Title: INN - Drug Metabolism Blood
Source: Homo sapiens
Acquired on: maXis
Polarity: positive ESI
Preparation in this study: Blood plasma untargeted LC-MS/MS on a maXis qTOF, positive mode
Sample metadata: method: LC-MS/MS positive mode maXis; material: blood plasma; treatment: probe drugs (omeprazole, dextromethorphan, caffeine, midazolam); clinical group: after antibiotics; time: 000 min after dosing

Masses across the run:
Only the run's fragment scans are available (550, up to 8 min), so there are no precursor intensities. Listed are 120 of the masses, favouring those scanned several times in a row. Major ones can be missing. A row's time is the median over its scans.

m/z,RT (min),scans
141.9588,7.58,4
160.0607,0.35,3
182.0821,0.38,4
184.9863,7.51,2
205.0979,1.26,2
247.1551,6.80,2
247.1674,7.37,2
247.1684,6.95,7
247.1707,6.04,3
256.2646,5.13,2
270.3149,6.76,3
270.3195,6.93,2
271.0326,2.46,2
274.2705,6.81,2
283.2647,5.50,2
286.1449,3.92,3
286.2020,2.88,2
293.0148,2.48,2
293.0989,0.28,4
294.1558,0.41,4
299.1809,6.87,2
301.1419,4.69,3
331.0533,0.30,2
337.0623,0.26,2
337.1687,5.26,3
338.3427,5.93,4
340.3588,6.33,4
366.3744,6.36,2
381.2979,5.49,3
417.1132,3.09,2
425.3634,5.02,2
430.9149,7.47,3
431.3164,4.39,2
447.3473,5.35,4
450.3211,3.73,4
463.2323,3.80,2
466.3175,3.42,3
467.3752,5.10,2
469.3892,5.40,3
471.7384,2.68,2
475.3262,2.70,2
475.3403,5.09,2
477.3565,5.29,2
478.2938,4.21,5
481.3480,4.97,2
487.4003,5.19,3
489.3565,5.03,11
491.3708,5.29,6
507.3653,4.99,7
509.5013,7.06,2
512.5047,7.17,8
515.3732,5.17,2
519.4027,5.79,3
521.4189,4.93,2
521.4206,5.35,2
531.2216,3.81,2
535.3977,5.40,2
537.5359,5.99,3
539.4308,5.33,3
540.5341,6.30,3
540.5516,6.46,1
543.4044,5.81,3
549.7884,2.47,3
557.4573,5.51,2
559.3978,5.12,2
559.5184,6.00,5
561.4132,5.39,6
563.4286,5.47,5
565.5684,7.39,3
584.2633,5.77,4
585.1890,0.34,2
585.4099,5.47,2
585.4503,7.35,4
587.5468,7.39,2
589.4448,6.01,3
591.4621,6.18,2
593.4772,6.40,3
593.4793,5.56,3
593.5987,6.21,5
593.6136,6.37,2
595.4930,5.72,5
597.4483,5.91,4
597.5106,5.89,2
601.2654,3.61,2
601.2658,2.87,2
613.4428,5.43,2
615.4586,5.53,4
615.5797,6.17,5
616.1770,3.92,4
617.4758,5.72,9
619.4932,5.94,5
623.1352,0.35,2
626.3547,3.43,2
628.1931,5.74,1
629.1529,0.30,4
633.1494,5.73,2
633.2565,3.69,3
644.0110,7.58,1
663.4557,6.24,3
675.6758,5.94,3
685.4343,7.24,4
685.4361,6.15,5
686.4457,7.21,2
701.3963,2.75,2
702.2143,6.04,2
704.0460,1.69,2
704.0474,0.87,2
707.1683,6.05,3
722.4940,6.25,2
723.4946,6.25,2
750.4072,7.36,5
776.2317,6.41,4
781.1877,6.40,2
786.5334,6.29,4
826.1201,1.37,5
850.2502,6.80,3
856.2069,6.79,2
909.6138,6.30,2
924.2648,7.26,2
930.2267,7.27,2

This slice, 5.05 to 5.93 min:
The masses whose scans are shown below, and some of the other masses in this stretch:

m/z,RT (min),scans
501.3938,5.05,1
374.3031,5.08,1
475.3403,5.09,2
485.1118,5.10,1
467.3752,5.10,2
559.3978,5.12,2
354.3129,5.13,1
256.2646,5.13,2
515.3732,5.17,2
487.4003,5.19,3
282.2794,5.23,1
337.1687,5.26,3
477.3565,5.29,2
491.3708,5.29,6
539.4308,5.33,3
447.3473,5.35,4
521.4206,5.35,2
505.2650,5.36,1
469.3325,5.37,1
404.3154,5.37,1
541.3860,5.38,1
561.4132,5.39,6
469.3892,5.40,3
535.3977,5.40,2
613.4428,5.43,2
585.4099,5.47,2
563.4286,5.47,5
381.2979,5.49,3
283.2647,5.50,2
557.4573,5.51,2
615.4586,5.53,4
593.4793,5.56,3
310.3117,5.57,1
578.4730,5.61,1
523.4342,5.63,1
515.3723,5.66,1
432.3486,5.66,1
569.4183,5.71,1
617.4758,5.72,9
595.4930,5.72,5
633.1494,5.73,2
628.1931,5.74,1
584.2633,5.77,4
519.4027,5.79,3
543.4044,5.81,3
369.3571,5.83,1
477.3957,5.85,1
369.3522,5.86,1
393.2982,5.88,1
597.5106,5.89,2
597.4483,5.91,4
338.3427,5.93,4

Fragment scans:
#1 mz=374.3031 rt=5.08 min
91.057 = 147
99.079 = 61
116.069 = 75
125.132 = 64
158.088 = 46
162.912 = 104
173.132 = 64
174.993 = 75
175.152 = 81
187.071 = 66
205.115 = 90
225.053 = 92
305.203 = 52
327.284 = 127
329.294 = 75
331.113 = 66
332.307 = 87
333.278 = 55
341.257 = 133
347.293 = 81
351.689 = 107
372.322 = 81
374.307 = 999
Ion formula probably C22H41NNaO2+. Another ion of the same compound would help confirm this.

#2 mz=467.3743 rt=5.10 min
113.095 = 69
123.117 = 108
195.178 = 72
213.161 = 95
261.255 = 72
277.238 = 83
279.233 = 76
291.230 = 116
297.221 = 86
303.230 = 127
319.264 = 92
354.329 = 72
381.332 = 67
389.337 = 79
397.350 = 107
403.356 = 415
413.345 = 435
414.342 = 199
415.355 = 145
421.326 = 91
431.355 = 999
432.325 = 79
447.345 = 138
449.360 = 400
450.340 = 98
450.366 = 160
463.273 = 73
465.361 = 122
Ion formula probably C28H51O5+. (p = 0.80).
Fragment ions: 113.095 = C7H13O+ | 123.117 = C9H15+ | 261.255 = C19H33+ | 277.238 = C15H33O4+ | 279.233 = C18H31O2+ | 291.230 = C19H31O2+ | 319.264 = C21H35O2+ | 381.332 = C24H45O3+ (C4H6O2 lost) | 389.337 = C26H45O2+ (C2H6O3 lost) | 403.356 = C27H47O2+ (CH2O2 + H2O lost) | 413.345 = C28H45O2+ (3 H2O lost) | 431.355 = C28H47O3+ (2 H2O lost) | 449.360 = C28H49O4+ (H2O lost)

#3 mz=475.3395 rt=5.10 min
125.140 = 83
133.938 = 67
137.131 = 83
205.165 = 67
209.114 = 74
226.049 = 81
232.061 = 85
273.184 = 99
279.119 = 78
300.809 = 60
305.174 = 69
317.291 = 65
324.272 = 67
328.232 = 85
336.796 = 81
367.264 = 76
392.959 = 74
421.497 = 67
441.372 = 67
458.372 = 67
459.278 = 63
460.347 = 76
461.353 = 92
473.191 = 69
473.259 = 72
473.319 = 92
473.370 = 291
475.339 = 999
Ion formula probably C29H47O5+. This scan alone may not settle the call.

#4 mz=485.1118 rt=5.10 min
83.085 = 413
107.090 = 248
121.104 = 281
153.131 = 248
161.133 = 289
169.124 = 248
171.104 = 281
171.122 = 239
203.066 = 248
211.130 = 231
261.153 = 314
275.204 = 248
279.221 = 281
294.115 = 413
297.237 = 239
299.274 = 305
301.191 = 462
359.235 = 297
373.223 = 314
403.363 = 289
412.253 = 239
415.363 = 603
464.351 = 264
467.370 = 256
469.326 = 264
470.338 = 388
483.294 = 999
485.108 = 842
Ion formula probably C23H21F3N2NaO3S+. Another ion of the same compound would help confirm this. Much of the strong signal is not assigned to this ion.

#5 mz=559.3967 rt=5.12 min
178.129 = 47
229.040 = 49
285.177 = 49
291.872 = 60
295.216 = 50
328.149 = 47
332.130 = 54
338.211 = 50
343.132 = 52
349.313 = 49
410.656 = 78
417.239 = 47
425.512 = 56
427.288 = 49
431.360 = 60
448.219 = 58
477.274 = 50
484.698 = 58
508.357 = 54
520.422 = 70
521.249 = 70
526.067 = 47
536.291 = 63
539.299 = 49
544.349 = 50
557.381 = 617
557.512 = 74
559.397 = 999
Ion formula probably C32H56NaO6+. Another ion of the same compound would help confirm this.

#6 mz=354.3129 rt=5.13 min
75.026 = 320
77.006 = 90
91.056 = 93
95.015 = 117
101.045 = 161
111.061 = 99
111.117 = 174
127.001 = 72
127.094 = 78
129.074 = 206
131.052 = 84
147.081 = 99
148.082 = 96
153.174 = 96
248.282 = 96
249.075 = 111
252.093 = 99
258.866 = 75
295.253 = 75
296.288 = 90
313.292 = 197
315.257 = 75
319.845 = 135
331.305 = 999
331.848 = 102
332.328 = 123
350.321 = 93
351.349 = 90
Low-mass fragments fit 111.117 C8H15+. No formula scored well. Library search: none.

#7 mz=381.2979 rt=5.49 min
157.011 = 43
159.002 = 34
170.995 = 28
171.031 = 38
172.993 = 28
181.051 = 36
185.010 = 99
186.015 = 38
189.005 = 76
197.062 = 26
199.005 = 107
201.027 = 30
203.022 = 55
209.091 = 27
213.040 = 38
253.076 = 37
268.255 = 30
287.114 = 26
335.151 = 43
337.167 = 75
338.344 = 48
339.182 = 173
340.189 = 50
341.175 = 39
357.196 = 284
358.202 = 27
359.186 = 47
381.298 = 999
Ion formula probably C21H42NaO4+. Another ion of the same compound would help confirm this.

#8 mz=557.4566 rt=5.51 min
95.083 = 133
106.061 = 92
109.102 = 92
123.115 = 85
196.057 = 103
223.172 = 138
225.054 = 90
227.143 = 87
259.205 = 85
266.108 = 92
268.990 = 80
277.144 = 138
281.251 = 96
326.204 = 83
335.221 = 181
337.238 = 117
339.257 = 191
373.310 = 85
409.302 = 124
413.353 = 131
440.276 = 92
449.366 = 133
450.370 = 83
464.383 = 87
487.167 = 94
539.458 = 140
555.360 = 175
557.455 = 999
Ion formula C36H61O4+; adduct and structure open. This scan alone may not settle the call.

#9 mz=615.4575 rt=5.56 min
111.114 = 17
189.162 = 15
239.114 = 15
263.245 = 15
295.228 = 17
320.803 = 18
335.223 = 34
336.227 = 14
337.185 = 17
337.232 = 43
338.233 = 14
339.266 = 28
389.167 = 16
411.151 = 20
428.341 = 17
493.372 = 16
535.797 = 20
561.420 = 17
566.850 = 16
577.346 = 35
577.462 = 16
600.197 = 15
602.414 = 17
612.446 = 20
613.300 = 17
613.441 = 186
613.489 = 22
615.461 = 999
Ion formula probably C38H63O6+. This scan alone may not settle the call.

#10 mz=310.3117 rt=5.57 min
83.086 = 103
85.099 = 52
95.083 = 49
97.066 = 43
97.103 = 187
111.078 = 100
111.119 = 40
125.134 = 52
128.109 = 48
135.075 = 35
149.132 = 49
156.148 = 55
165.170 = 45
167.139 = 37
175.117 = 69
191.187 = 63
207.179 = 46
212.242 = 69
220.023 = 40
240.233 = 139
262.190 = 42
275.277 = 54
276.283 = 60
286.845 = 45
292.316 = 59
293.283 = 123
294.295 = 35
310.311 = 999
Likely the lipid FA 20:1 amide (C20H39NO, [M+H]+).

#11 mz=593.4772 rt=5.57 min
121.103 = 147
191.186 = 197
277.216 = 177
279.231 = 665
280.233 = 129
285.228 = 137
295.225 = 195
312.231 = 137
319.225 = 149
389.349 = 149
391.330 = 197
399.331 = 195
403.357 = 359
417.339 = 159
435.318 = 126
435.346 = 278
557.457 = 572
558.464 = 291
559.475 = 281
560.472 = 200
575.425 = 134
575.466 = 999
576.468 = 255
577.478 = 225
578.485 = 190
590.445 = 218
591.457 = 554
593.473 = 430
Ion formula probably C36H65O6+.

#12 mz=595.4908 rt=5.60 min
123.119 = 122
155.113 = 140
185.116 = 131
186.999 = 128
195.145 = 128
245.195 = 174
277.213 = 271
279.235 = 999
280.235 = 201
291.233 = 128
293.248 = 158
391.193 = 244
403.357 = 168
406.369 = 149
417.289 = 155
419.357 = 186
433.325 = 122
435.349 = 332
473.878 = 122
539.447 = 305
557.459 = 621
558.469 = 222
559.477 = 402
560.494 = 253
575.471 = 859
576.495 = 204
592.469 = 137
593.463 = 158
Ion formula probably C36H67O6+. This scan alone may not settle the call.

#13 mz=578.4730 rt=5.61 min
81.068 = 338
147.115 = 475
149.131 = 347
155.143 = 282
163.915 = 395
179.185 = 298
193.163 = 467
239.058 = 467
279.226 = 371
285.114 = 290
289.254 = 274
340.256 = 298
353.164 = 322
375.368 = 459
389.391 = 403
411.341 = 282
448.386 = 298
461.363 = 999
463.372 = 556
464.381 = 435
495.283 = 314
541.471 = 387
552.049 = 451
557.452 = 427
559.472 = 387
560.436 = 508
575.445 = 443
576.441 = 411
No formula scored well. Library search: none.

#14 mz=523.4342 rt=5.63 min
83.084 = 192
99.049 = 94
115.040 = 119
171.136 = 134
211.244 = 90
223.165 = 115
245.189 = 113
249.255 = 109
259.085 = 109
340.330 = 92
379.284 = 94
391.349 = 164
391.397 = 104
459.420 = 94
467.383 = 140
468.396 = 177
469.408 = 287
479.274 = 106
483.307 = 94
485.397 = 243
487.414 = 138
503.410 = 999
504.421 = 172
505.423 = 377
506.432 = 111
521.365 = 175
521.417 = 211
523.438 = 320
Mass differences fit H2O to 505.423, 2 H2O to 487.414. Tentative formulas, best first: C32H59O5+, score 0.88. The first would be C32H58O5 as [M+H]+. If C32H59O5+: assigned product ions: 505.423 C32H57O4+, 487.414 C32H55O3+, 469.408 C32H53O2+, 459.420 C31H55O2+, 391.397 C27H51O+, 379.284 C23H39O4+, 249.255 C18H33+, 245.189 C17H25O+, 211.244 C15H31+, 171.136 C10H19O2+, 115.040 C5H7O3+, 83.084 C6H11+. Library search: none.

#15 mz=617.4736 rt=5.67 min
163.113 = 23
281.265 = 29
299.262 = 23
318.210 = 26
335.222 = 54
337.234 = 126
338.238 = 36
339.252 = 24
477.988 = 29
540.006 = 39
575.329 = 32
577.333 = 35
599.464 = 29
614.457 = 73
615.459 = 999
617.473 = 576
Ion formula probably C36H66NaO6+.

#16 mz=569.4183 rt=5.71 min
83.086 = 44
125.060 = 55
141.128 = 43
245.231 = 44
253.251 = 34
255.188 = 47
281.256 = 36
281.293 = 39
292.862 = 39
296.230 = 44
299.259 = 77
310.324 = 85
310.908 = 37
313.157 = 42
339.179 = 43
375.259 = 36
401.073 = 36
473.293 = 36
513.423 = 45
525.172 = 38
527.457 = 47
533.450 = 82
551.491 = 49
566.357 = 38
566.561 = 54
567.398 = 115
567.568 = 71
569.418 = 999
Ion formula probably C34H58NaO5+. Another ion of the same compound would help confirm this.

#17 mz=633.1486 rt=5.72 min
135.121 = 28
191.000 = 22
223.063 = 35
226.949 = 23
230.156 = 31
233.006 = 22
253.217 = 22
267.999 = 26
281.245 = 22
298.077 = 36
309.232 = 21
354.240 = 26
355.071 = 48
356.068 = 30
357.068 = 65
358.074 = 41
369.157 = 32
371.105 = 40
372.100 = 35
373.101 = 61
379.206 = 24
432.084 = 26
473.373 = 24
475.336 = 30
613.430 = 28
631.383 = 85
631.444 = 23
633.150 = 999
Ion formula probably C27H30NaO16+. Another ion of the same compound would help confirm this. (p = 0.73).
Fragment ions: 223.063 = C11H11O5+ | 357.068 = C11H17O13+ | 369.157 = C18H25O8+ | 633.150 = C27H30NaO16+ (precursor)

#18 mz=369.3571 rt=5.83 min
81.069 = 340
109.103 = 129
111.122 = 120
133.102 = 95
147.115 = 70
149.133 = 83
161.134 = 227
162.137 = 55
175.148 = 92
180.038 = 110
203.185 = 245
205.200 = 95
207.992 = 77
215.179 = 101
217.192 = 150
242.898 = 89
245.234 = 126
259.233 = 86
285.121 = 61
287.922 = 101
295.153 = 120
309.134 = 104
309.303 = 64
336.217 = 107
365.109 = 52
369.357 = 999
Low-mass fragments fit 149.133 C11H17+, 133.102 C10H13+. No formula scored well. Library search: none.

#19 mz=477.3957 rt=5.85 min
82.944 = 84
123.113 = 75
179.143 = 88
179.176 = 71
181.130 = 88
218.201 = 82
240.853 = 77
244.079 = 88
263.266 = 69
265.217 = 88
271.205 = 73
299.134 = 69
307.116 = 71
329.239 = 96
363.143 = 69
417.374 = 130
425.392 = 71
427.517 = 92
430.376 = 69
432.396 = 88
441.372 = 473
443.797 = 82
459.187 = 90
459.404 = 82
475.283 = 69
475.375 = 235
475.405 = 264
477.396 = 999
Ion formula probably C30H53O4+.

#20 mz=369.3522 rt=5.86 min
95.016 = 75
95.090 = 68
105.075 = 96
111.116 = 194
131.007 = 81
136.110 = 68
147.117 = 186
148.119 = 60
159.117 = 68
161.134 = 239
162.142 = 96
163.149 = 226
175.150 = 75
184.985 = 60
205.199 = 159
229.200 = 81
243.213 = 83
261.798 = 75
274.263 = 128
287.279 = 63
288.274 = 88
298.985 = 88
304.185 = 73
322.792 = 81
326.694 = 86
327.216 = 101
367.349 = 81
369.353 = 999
Low-mass fragments fit 163.149 C12H19+, 111.116 C8H15+. No formula scored well. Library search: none.

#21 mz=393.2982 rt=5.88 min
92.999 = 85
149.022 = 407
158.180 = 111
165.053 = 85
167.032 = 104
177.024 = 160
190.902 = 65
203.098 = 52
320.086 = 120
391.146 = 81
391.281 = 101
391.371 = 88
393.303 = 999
Ion formula probably C24H41O4+. This scan alone may not settle the call.

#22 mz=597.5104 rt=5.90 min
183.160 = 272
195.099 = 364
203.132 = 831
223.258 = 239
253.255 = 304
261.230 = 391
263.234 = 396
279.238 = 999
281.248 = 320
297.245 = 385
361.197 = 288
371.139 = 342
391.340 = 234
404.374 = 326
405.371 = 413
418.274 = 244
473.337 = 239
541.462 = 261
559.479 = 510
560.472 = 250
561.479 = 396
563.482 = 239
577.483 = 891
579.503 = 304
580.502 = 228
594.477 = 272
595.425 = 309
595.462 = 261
Ion formula probably C36H69O6+. This scan alone may not settle the call. Much of the strong signal is not assigned to this ion.

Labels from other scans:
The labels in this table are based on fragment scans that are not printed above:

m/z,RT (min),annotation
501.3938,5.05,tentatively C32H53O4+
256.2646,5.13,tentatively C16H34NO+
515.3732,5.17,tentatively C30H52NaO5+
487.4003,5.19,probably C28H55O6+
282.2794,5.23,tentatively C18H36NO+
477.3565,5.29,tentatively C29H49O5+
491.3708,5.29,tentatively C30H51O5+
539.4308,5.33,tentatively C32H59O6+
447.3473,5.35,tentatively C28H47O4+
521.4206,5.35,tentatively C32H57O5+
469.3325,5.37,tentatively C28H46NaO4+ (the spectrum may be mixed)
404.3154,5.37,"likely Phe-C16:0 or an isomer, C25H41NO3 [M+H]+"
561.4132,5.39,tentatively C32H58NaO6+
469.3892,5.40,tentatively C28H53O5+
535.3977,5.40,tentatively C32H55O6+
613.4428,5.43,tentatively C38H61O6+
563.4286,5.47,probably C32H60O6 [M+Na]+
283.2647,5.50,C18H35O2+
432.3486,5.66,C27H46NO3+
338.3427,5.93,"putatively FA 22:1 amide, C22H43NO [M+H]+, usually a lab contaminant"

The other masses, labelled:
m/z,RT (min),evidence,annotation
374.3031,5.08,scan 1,tentatively C22H41NNaO2+
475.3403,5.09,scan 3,tentatively C29H47O5+
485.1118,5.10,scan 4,tentatively C23H21F3N2NaO3S+ (the spectrum may be mixed)
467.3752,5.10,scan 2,tentatively C28H51O5+
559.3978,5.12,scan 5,tentatively C32H56NaO6+
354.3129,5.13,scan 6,unassigned
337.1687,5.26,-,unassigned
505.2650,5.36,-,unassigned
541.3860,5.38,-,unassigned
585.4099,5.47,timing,probably [M+2Na-H]+ of the molecule that gives 563.4286 (C32H60O6)
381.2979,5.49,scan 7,tentatively C21H42NaO4+
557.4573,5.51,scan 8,probably C36H61O4+
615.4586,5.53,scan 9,tentatively C38H63O6+
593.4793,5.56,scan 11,tentatively C36H65O6+
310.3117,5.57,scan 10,"likely FA 20:1 amide, C20H39NO [M+H]+"
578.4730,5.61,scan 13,unassigned
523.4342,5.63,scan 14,unassigned
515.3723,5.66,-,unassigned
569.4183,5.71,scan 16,tentatively C34H58NaO5+
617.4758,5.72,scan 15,tentatively C36H66NaO6+
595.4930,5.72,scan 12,tentatively C36H67O6+
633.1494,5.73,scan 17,tentatively C27H30NaO16+
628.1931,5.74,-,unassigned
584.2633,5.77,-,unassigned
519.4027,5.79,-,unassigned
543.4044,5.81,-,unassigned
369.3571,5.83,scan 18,unassigned
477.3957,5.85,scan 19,tentatively C30H53O4+
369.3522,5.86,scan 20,unassigned
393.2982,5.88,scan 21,tentatively C24H41O4+
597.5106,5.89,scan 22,tentatively C36H69O6+ (the spectrum may be mixed)
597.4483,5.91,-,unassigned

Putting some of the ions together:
- At 5.47 min, 2 masses probably come from one molecule, C32H60O6: 563.4286 [M+Na]+ and 585.4099 [M+2Na-H]+.